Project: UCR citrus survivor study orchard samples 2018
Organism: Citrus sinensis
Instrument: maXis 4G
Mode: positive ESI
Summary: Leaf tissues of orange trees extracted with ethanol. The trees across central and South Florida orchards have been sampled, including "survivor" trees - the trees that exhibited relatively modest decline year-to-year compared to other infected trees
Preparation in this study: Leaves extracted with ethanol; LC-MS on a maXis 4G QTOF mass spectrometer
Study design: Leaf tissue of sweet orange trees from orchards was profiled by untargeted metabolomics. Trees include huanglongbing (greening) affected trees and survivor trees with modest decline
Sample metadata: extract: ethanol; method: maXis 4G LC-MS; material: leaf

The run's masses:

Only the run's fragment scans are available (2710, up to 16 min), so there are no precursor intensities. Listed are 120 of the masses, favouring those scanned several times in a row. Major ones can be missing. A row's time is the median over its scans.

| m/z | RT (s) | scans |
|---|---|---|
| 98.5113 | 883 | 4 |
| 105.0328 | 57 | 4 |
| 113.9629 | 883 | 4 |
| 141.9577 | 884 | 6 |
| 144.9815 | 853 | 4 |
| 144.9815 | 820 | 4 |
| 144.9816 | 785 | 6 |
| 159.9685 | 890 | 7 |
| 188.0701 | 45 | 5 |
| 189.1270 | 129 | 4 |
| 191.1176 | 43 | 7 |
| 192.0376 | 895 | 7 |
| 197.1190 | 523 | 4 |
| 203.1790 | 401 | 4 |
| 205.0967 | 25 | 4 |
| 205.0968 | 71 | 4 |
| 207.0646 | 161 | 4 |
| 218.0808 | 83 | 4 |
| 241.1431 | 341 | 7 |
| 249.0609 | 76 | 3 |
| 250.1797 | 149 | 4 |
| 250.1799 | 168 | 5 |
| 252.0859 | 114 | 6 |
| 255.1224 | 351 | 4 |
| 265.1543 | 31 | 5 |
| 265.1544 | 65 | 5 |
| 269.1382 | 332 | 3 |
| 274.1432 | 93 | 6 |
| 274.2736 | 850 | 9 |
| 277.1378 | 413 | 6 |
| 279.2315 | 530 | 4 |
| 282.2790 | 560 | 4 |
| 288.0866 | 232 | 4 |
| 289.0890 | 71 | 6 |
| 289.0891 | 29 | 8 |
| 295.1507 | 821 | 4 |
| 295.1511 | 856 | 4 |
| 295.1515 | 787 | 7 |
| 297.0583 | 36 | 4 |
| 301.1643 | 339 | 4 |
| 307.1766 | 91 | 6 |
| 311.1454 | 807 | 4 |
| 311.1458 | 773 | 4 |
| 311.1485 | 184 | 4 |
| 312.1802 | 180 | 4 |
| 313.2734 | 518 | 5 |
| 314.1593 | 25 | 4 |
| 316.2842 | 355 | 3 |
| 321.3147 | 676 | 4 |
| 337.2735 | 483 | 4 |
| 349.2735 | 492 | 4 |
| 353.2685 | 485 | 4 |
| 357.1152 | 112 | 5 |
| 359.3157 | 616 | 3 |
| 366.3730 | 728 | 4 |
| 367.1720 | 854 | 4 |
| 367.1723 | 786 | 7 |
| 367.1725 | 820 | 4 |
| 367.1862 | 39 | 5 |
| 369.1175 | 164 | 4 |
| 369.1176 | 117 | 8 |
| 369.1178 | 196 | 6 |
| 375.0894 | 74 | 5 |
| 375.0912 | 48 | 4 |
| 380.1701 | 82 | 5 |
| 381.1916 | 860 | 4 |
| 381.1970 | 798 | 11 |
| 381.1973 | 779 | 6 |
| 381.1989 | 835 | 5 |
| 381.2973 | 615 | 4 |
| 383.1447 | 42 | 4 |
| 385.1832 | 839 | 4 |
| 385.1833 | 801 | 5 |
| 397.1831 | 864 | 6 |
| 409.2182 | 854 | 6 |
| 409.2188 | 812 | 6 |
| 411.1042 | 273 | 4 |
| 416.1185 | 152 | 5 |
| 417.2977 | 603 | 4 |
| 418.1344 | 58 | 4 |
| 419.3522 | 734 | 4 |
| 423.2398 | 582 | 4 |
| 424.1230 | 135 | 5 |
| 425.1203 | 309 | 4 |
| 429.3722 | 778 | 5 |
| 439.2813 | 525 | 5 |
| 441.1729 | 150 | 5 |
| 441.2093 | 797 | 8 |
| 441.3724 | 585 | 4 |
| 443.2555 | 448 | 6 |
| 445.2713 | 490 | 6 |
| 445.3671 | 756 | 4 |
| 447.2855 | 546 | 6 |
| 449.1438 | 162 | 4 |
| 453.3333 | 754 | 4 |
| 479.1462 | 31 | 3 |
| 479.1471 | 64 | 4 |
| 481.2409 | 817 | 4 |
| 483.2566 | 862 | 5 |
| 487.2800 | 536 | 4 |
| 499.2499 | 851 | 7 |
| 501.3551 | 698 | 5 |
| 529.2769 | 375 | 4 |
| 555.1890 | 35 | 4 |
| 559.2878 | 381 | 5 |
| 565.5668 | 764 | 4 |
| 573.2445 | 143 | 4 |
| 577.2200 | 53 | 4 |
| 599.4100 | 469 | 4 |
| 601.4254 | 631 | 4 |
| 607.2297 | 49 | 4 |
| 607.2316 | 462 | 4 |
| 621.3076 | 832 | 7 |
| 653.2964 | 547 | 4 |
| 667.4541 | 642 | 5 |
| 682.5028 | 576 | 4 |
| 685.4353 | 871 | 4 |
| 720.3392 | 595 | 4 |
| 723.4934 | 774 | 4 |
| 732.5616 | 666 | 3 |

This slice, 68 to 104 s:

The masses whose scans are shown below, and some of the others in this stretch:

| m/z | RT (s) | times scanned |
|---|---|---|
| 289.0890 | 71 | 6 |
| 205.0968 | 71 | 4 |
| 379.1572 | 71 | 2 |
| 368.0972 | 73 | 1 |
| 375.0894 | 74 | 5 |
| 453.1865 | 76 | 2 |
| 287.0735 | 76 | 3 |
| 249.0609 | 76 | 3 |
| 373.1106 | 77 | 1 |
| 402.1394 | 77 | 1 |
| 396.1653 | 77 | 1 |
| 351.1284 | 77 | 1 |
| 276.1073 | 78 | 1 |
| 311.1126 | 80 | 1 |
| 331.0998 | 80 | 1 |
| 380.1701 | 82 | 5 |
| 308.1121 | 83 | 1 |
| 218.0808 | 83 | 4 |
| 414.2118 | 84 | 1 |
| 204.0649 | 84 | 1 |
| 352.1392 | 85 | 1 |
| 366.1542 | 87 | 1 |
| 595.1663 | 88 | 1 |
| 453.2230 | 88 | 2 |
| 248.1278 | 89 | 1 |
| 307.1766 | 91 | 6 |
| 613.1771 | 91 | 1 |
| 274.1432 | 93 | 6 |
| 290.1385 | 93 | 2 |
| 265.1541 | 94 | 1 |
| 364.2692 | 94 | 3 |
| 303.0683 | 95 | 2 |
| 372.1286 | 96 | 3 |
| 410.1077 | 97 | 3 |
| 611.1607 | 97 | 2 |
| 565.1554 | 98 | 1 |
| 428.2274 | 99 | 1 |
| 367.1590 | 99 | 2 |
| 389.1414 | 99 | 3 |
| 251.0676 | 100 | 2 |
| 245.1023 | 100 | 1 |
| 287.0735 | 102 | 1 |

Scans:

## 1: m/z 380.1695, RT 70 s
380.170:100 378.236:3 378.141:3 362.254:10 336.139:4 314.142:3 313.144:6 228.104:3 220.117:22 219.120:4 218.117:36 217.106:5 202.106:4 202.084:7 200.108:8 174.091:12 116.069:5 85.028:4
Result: Best ion formula, uncertain: C19H26NO7+. Confidence 0.83.
Fragment ions:
  380.170 C19H26NO7+ (precursor)
  220.117 C9H18NO5+ (loss of C10H8O2)
  218.117 C13H16NO2+ (loss of C6H10O5)
  217.106 C10H17O5+ (loss of C9H9NO2)
  202.106 C9H16NO4+ (loss of C10H10O3)
  174.091 C11H12NO+
  116.069 C5H10NO2+
  85.028 C4H5O2+

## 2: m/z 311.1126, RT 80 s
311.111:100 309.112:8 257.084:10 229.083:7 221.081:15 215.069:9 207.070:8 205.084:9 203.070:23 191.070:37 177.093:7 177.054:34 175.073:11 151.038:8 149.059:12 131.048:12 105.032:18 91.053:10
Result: C15H19O7+; most likely C15H18O7 as [M+H]+. No structure assigned. Confidence 0.75.
Fragment ions:
  311.111 C15H19O7+ (precursor)
  221.081 C12H13O4+ (loss of C3H6O3)
  215.069 C13H11O3+
  205.084 C12H13O3+ (loss of C3H6O4)
  203.070 C12H11O3+ (loss of C3H8O4)
  191.070 C11H11O3+ (loss of C4H8O4)
  177.054 C10H9O3+ (loss of C5H10O4)
  151.038 C8H7O3+ (loss of C7H12O4)
  149.059 C9H9O2+ (loss of C6H10O5)
  131.048 C9H7O+ (loss of C6H12O6)
  105.032 C7H5O+
  91.053 C7H7+

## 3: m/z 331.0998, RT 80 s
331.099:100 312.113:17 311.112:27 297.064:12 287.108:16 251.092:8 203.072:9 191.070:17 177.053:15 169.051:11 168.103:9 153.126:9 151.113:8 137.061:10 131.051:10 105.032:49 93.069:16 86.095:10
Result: Precursor loses CO2 to 287.108. By mass alone: 93.069 C7H9+.

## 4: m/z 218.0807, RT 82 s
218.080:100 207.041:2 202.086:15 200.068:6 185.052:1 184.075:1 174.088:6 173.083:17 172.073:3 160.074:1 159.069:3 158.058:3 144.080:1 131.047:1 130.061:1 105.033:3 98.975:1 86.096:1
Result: The ion is C12H12NO3+. This scan alone may not settle the call.

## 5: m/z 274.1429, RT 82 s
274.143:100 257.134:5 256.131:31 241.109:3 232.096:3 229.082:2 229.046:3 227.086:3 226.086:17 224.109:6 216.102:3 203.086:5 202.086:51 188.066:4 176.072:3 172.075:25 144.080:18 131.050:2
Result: C16H20NO3+; most likely C16H19NO3 as [M+H]+. No structure assigned. Confidence 0.91. Likely class: Quinolines and derivatives.
Possible structures (probability):
  COc1c(CC2OC2(C)C)c(=O)n(C)c2ccccc12 as [M+H]+: 0.14
  Edulinine, COc1c(CC(O)C(C)(C)O)c(=O)n(C)c2ccccc12 as [M+H-H2O]+: 0.11
  Orijanone, COc1c(CC(=O)C(C)C)c(=O)n(C)c2ccccc12 as [M+H]+: 0.11
  COc1c2c(nc3c(C)cccc13)OC(C(C)(C)O)C2 as [M+H]+ (in silico): 0.06
  other: 0.58
Fragment ions:
  274.143 C16H20NO3+ (precursor)
  256.131 C16H18NO2+ (loss of H2O)
  232.096 C13H14NO3+ (loss of C3H6)
  226.086 C14H12NO2+
  216.102 C13H14NO2+ (loss of C3H6O)
  202.086 C12H12NO2+ (loss of C4H8O)
  172.075 C11H10NO+ (loss of C5H10O2)
  144.080 C10H10N+ (loss of C6H10O3)
  131.050 C9H7O+ (loss of C7H13NO2)

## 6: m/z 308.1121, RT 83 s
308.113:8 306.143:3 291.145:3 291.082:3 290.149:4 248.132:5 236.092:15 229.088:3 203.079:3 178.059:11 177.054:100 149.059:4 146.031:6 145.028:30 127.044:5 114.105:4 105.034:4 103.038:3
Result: C15H18NO6+; most likely C15H17NO6 as [M+H]+. No structure assigned. Confidence 0.88.
Fragment ions:
  308.113 C15H18NO6+ (precursor)
  236.092 C12H14NO4+ (loss of C3H4O2)
  177.054 C10H9O3+ (loss of C5H9NO3)
  149.059 C9H9O2+ (loss of C6H9NO4)
  145.028 C9H5O2+ (loss of C6H13NO4)
  105.034 C7H5O+

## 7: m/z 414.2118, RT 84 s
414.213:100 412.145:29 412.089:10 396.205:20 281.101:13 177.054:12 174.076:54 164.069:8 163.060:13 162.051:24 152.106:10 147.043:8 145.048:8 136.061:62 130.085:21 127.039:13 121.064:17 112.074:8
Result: By mass alone: 127.039 C6H7O3+.

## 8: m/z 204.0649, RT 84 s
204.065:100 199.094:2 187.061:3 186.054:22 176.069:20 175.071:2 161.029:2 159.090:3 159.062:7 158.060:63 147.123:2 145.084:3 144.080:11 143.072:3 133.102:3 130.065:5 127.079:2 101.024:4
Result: C11H10NO3+; most likely C11H9NO3 as [M+H]+. No structure assigned. Confidence 0.80.
Possible structures for C11H9NO3 [M+H]+ (probability):
  Indole-3-pyrubate, O=C(O)C(=O)Cc1c[nH]c2ccccc12: 0.10
  other: 0.90
Fragment ions:
  204.065 C11H10NO3+ (precursor)
  186.054 C11H8NO2+ (loss of H2O)
  176.069 C10H10NO2+ (loss of CO)
  158.060 C10H8NO+ (loss of CH2O2)
  130.065 C9H8N+ (loss of C2H2O3)
  101.024 C4H5O3+ (loss of C7H5N)

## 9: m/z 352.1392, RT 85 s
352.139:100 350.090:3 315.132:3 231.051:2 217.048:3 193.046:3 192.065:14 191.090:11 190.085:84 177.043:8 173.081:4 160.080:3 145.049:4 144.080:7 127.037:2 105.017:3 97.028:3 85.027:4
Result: C17H22NO7+; most likely C17H21NO7 as [M+H]+. No structure assigned. Confidence 0.92.
Possible structures for C17H21NO7 [M+H]+ (probability):
  Cn1c(=O)cc(COC2OC(CO)C(O)C(O)C2O)c2ccccc21 (in silico): 0.09
  Cn1c(COC2OC(CO)C(O)C(O)C2O)cc(=O)c2ccccc21 (in silico): 0.08
  other: 0.83
Fragment ions:
  352.139 C17H22NO7+ (precursor)
  192.065 C10H10NO3+ (loss of C7H12O4)
  190.085 C11H12NO2+ (loss of C6H10O5)
  145.049 C6H9O4+
  144.080 C10H10N+
  85.027 C4H5O2+

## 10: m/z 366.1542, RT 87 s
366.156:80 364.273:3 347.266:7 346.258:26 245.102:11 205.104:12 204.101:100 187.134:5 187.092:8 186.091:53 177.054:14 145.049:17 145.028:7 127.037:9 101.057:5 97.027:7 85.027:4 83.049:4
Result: C18H24NO7+; most likely C18H23NO7 as [M+H]+. No structure assigned. Confidence 0.80.
Possible structures for C18H23NO7 [M+H]+ (probability):
  O=C(CCCc1c[nH]c2ccccc12)OC1OC(CO)C(O)C(O)C1O: 0.18
  OCC1OC(OCCNc2cc(O)cc3ccccc23)C(O)C(O)C1O (in silico): 0.05
  other: 0.77
Fragment ions:
  366.156 C18H24NO7+ (precursor)
  245.102 C11H17O6+ (loss of C7H7NO)
  204.101 C12H14NO2+ (loss of C6H10O5)
  186.091 C12H12NO+ (loss of C6H12O6)
  177.054 C10H9O3+ (loss of C8H15NO4)
  145.049 C6H9O4+
  145.028 C9H5O2+
  97.027 C5H5O2+
  83.049 C5H7O+

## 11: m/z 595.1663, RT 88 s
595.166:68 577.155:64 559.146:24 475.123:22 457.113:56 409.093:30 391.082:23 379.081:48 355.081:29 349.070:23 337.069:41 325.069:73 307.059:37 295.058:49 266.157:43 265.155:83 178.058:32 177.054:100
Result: The ion is C27H31O15+. Confidence 1.00.
Fragment ions:
  595.166 C27H31O15+ (precursor)
  577.155 C27H29O14+ (loss of H2O)
  475.123 C23H23O11+ (loss of C4H8O4)
  457.113 C23H21O10+ (loss of C4H10O5)
  355.081 C19H15O7+
  337.069 C19H13O6+
  325.069 C18H13O6+
  307.059 C18H11O5+
  295.058 C17H11O5+
  177.054 C10H9O3+

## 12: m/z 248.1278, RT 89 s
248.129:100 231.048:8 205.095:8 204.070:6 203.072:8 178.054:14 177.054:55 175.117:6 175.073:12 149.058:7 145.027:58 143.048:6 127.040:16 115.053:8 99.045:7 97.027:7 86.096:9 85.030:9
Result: Ranked ion formulas (unconfirmed): C14H18NO3+, score 0.72. If right, neutral C14H17NO3, [M+H]+. If C14H18NO3+: peaks explained: 177.054 C10H9O3+, 149.058 C9H9O2+, 145.027 C9H5O2+, 143.048 C10H7O+, 115.053 C9H7+, 97.027 C5H5O2+, 86.096 C5H12N+.

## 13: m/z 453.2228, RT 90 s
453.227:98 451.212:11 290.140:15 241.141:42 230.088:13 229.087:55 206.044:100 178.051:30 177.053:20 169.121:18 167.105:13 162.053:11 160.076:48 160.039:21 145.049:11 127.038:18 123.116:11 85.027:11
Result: By mass alone: 123.116 C9H15+.

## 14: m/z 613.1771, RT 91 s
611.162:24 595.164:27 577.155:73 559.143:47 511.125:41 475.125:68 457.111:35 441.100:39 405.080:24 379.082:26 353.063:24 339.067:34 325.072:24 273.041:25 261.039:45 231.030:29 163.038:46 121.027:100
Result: C27H33O16+; most likely C27H32O16 as [M+H]+. No structure assigned. Confidence 0.91.
Possible structures for C27H32O16 [M+H]+ (probability):
  O=C(CC(=O)c1c(O)c(C2OC(CO)C(O)C(O)C2O)c(O)c(C2OC(CO)C(O)C(O)C2O)c1O)c1ccc(O)cc1: 0.10
  O=C1CC(O)(c2ccc(O)cc2)Oc2c1c(O)c(C1OC(CO)C(O)C(O)C1O)c(O)c2C1OC(CO)C(O)C(O)C1O: 0.07
  Hydroxysafflor Yellow A, O=C1C(=C(O)C=Cc2ccc(O)cc2)C(O)=C(C2OC(CO)C(O)C(O)C2O)C(=O)C1(O)C1OC(CO)C(O)C(O)C1O: 0.06
  other: 0.77
Fragment ions:
  595.164 C27H31O15+ (loss of H2O)
  577.155 C27H29O14+ (loss of 2 H2O)
  559.143 C27H27O13+ (loss of 3 H2O)
  511.125 C19H27O16+ (loss of C8H6)
  475.125 C16H27O16+ (loss of C11H6)
  441.100 C19H21O12+ (loss of C8H12O4)
  405.080 C19H17O10+
  261.039 C13H9O6+
  163.038 C9H7O3+
  121.027 C7H5O2+

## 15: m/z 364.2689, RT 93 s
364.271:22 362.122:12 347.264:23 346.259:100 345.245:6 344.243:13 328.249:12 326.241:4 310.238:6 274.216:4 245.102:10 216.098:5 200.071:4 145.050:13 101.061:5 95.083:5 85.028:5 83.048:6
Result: C18H38NO6+; most likely C18H37NO6 as [M+H]+. No structure assigned. Confidence 0.96.
Possible structures for C18H37NO6 [M+H]+ (probability):
  OCCCC(O)CCCCCCCCC(O)C1NC(CO)C(O)C1O: 0.11
  OCCCC(O)C(O)CCCCCCCCC1NC(CO)C(O)C1O: 0.04
  OCCCCC(O)CCCCCCCC(O)C1NC(CO)C(O)C1O (in silico): 0.04
  other: 0.81
Fragment ions:
  364.271 C18H38NO6+ (precursor)
  346.259 C18H36NO5+ (loss of H2O)
  310.238 C18H32NO3+ (loss of 3 H2O)
  274.216 C18H28NO+
  85.028 C4H5O2+

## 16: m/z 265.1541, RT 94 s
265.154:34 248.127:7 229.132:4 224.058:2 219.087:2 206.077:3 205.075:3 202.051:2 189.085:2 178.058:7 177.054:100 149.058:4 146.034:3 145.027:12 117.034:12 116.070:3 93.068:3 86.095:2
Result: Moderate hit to Feruloylputrescine, COc1cc(C=CC(=O)NCCCCN)ccc1O; C14H20N2O3 as [M+H]+. The formula is firmer than the structure.
Fragment ions:
  265.154 C14H21N2O3+ (precursor)
  248.127 C14H18NO3+ (loss of NH3)
  177.054 C10H9O3+ (loss of C4H12N2)
  149.058 C9H9O2+ (loss of C5H12N2O)
  145.027 C9H5O2+
  117.034 C8H5O+ (loss of C6H16N2O2)

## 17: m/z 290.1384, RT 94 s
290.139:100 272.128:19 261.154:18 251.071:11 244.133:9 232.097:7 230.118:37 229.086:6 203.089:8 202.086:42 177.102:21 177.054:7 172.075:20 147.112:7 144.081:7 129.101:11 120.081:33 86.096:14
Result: C16H20NO4+; most likely C16H19NO4 as [M+H]+. No structure assigned. Confidence 0.92. Likely class: Quinolines and derivatives.
Fragment ions:
  290.139 C16H20NO4+ (precursor)
  272.128 C16H18NO3+ (loss of H2O)
  244.133 C15H18NO2+ (loss of CH2O2)
  229.086 C14H13O3+ (loss of C2H7NO)
  202.086 C12H12NO2+ (loss of C4H8O2)
  177.054 C10H9O3+ (loss of C6H11NO)
  172.075 C11H10NO+ (loss of C5H10O3)
  144.081 C10H10N+ (loss of C6H10O4)
  120.081 C8H10N+ (loss of C8H10O4)
  86.096 C5H12N+

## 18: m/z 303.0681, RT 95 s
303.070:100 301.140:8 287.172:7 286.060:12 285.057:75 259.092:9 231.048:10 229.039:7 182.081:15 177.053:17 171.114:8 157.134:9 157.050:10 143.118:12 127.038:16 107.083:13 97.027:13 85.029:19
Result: Precursor loses H2O to 285.057. By mass alone: 85.029 C4H5O2+.

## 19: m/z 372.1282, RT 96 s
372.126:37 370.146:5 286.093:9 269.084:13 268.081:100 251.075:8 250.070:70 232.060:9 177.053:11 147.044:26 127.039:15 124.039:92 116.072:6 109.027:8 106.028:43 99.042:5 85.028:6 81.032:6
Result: C16H22NO9+; most likely C16H21NO9 as [M+H]+. No structure assigned. Confidence 0.97.
Possible structures for C16H21NO9 [M+H]+ (probability):
  CC(C)(OC1OC(COC(=O)c2cccnc2)C(O)C(O)C1O)C(=O)O (in silico): 0.13
  other: 0.87
Fragment ions:
  372.126 C16H22NO9+ (precursor)
  286.093 C12H16NO7+ (loss of C4H6O2)
  268.081 C12H14NO6+ (loss of C4H8O3)
  250.070 C12H12NO5+ (loss of C4H10O4)
  147.044 C9H7O2+
  127.039 C6H7O3+
  124.039 C6H6NO2+
  109.027 C6H5O2+
  106.028 C6H4NO+
  85.028 C4H5O2+

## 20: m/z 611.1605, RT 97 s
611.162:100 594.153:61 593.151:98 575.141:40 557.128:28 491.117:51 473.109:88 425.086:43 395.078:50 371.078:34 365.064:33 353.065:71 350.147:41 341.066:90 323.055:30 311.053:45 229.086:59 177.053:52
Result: The ion is C27H31O16+. Confidence 1.00.
Fragment ions:
  611.162 C27H31O16+ (precursor)
  594.153 C27H30O15+•
  575.141 C27H27O14+ (loss of 2 H2O)
  557.128 C27H25O13+ (loss of 3 H2O)
  491.117 C23H23O12+ (loss of C4H8O4)
  473.109 C16H25O16+ (loss of C11H6)
  371.078 C12H19O13+
  353.065 C19H13O7+
  341.066 C18H13O7+
  323.055 C18H11O6+
  311.053 C17H11O6+
  177.053 C10H9O3+

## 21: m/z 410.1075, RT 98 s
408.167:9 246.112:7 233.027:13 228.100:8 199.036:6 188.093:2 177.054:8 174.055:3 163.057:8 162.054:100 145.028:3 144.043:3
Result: C18H20NO10+; most likely C18H19NO10 as [M+H]+. No structure assigned. Confidence 0.91.
Fragment ions:
  246.112 C14H16NO3+ (loss of C4H4O7)
  233.027 C8H9O8+ (loss of C10H11NO2)
  228.100 C14H14NO2+ (loss of C4H6O8)
  177.054 C10H9O3+
  162.054 C9H8NO2+

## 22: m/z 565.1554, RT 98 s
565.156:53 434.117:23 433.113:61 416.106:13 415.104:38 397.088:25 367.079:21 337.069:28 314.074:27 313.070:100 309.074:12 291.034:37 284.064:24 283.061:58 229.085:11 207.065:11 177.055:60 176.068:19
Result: C26H29O14+; most likely C26H28O14 as [M+H]+. No structure assigned. Confidence 0.95.
Possible structures for C26H28O14 [M+H]+ (probability):
  Isovitexin 2''-O-arabinoside, O=c1cc(-c2ccc(O)cc2)oc2cc(O)c(C3OC(CO)C(O)C(O)C3OC3OCC(O)C(O)C3O)c(O)c12: 0.10
  O=c1cc(-c2ccc(O)cc2)oc2c(C3OC(CO)C(O)C(O)C3OC3OCC(O)C(O)C3O)c(O)cc(O)c12: 0.06
  O=c1cc(-c2ccc(O)cc2)oc2c(C3OC(CO)C(O)C(O)C3OC3OC(CO)C(O)C3O)c(O)cc(O)c12: 0.04
  other: 0.80
Fragment ions:
  565.156 C26H29O14+ (precursor)
  433.113 C21H21O10+ (loss of C5H8O4)
  397.088 C21H17O8+ (loss of C5H12O6)
  367.079 C20H15O7+ (loss of C6H14O7)
  337.069 C19H13O6+
  313.070 C17H13O6+
  309.074 C18H13O5+
  291.034 C10H11O10+
  229.085 C14H13O3+
  207.065 C11H11O4+

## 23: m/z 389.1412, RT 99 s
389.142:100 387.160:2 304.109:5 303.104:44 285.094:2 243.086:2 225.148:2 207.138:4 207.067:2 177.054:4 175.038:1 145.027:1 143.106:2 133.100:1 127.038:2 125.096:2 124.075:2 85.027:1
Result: C15H26NaO10+; most likely C15H26O10 as [M+Na]+. No structure assigned. Confidence 0.79.
Fragment ions:
  389.142 C15H26NaO10+ (precursor)
  285.094 C11H18NaO7+ (loss of C4H8O3)
  243.086 C11H15O6+
  225.148 C13H21O3+ (loss of C2H5NaO7)
  207.138 C13H19O2+
  177.054 C10H9O3+
  127.038 C6H7O3+
  125.096 C8H13O+

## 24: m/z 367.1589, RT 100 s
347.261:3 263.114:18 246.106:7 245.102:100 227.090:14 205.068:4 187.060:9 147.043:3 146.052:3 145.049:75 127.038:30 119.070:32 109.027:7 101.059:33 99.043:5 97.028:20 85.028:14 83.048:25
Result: Appears at about the same time as scan 23, and the two masses fit one molecule, C15H26O10, as [M+Na]+ there and [M+H]+ here. The ion is then C15H27O10+.
Fragment ions:
  245.102 C11H17O6+ (loss of C4H10O4)
  187.060 C8H11O5+ (loss of C7H16O5)
  145.049 C6H9O4+
  127.038 C6H7O3+
  119.070 C5H11O3+
  109.027 C6H5O2+
  101.059 C5H9O2+
  99.043 C5H7O2+
  97.028 C5H5O2+
  85.028 C4H5O2+
  83.048 C5H7O+

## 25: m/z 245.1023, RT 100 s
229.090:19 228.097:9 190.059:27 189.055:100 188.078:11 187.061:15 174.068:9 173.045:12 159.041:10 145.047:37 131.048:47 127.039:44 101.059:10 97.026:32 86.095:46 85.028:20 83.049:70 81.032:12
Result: Precursor loses C6H10O5 to 83.049. By mass alone: 127.039 C6H7O3+, 86.095 C5H12N+, 85.028 C4H5O2+. Possible markers: 86.095 (leucine or isoleucine immonium).

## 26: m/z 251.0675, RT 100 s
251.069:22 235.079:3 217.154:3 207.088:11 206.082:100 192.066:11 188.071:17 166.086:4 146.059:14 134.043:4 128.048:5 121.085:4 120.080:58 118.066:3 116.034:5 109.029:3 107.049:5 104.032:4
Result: By mass alone: 120.080 C8H10N+, 107.049 C7H7O+. Possible markers: 120.080 (phenylalanine immonium).

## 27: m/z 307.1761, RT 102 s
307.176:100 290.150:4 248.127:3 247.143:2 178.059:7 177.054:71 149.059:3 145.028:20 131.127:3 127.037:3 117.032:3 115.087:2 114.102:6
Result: Level 3: C15H22N4O3 | [M+H]+ | Feruloyl agmatine or isomer | COc1cc(C=CC(=O)NCCCCN=C(N)N)ccc1O. Belongs to Cinnamic acids and derivatives.
Fragment ions:
  307.176 C15H23N4O3+ (precursor)
  290.150 C15H20N3O3+ (loss of NH3)
  248.127 C14H18NO3+ (loss of CH5N3)
  247.143 C14H19N2O2+ (loss of CH4N2O)
  177.054 C10H9O3+ (loss of C5H14N4)
  149.059 C9H9O2+ (loss of C6H14N4O)
  145.028 C9H5O2+ (loss of C6H18N4O)
  117.032 C8H5O+ (loss of C7H18N4O2)
  115.087 C5H11N2O+ (loss of C10H12N2O2)
  114.102 C5H12N3+ (loss of C10H11NO3)

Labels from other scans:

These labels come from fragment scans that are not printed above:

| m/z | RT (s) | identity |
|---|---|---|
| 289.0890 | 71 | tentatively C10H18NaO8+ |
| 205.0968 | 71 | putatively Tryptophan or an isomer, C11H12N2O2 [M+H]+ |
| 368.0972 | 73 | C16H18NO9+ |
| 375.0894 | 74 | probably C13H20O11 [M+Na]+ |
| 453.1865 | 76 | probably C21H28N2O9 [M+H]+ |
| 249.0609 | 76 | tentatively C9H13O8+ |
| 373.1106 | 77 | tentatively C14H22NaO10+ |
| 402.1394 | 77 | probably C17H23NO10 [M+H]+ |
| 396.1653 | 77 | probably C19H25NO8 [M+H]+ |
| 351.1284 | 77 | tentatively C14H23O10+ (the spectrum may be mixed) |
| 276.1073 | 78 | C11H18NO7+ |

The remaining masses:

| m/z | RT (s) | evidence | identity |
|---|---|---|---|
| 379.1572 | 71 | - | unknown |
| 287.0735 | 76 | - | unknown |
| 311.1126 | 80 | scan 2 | probably C15H18O7 [M+H]+ |
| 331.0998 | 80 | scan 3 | unknown |
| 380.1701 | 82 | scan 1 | tentatively C19H26NO7+ |
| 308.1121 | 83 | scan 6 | probably C15H17NO6 [M+H]+ |
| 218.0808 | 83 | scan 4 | probably C12H12NO3+ |
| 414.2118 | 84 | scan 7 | unknown |
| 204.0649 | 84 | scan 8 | probably C11H9NO3 [M+H]+ |
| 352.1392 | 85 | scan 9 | probably C17H21NO7 [M+H]+ |
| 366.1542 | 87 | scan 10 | probably C18H23NO7 [M+H]+ |
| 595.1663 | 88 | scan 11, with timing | probably [M+H-H2O]+ of the molecule that gives 613.1771 (C27H32O16) |
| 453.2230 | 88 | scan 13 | unknown |
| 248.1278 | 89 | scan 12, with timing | probably [M+H-NH3]+ of the molecule that gives 265.1541 (tentatively Feruloylputrescine or an isomer) |
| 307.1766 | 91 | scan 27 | tentatively Feruloyl agmatine or an isomer, C15H22N4O3 [M+H]+ |
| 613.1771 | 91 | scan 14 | probably C27H32O16 [M+H]+ |
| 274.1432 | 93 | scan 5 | probably C16H19NO3 [M+H]+ |
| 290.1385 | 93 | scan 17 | probably C16H19NO4 [M+H]+ |
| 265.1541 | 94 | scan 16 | tentatively Feruloylputrescine or an isomer, C14H20N2O3 [M+H]+ |
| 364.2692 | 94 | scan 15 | probably C18H37NO6 [M+H]+ |
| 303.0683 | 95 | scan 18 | unknown |
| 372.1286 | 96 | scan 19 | probably C16H21NO9 [M+H]+ |
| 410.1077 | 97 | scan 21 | probably C18H19NO10 [M+H]+ |
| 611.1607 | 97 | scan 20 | C27H31O16+ |
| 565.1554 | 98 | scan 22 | probably C26H28O14 [M+H]+ |
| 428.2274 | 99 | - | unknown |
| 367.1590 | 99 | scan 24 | probably C15H26O10 [M+H]+ |
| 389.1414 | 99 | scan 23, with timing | probably [M+Na]+ of the molecule that gives 367.1590 (C15H26O10) |
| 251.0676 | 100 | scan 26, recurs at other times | unknown (perhaps background, or a peak's tail) |
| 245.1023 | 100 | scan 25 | unknown |
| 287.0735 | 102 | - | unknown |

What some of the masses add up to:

- At 91 s, 2 masses probably come from one molecule, C27H32O16: 613.1771 [M+H]+ and 595.1663 [M+H-H2O]+.
- At 94 s, 2 masses probably come from one molecule, tentatively Feruloylputrescine or an isomer (C14H20N2O3): 265.1541 [M+H]+ and 248.1278 [M+H-NH3]+.
- At 99 s, 2 masses probably come from one molecule, C15H26O10: 367.1590 [M+H]+ and 389.1414 [M+Na]+.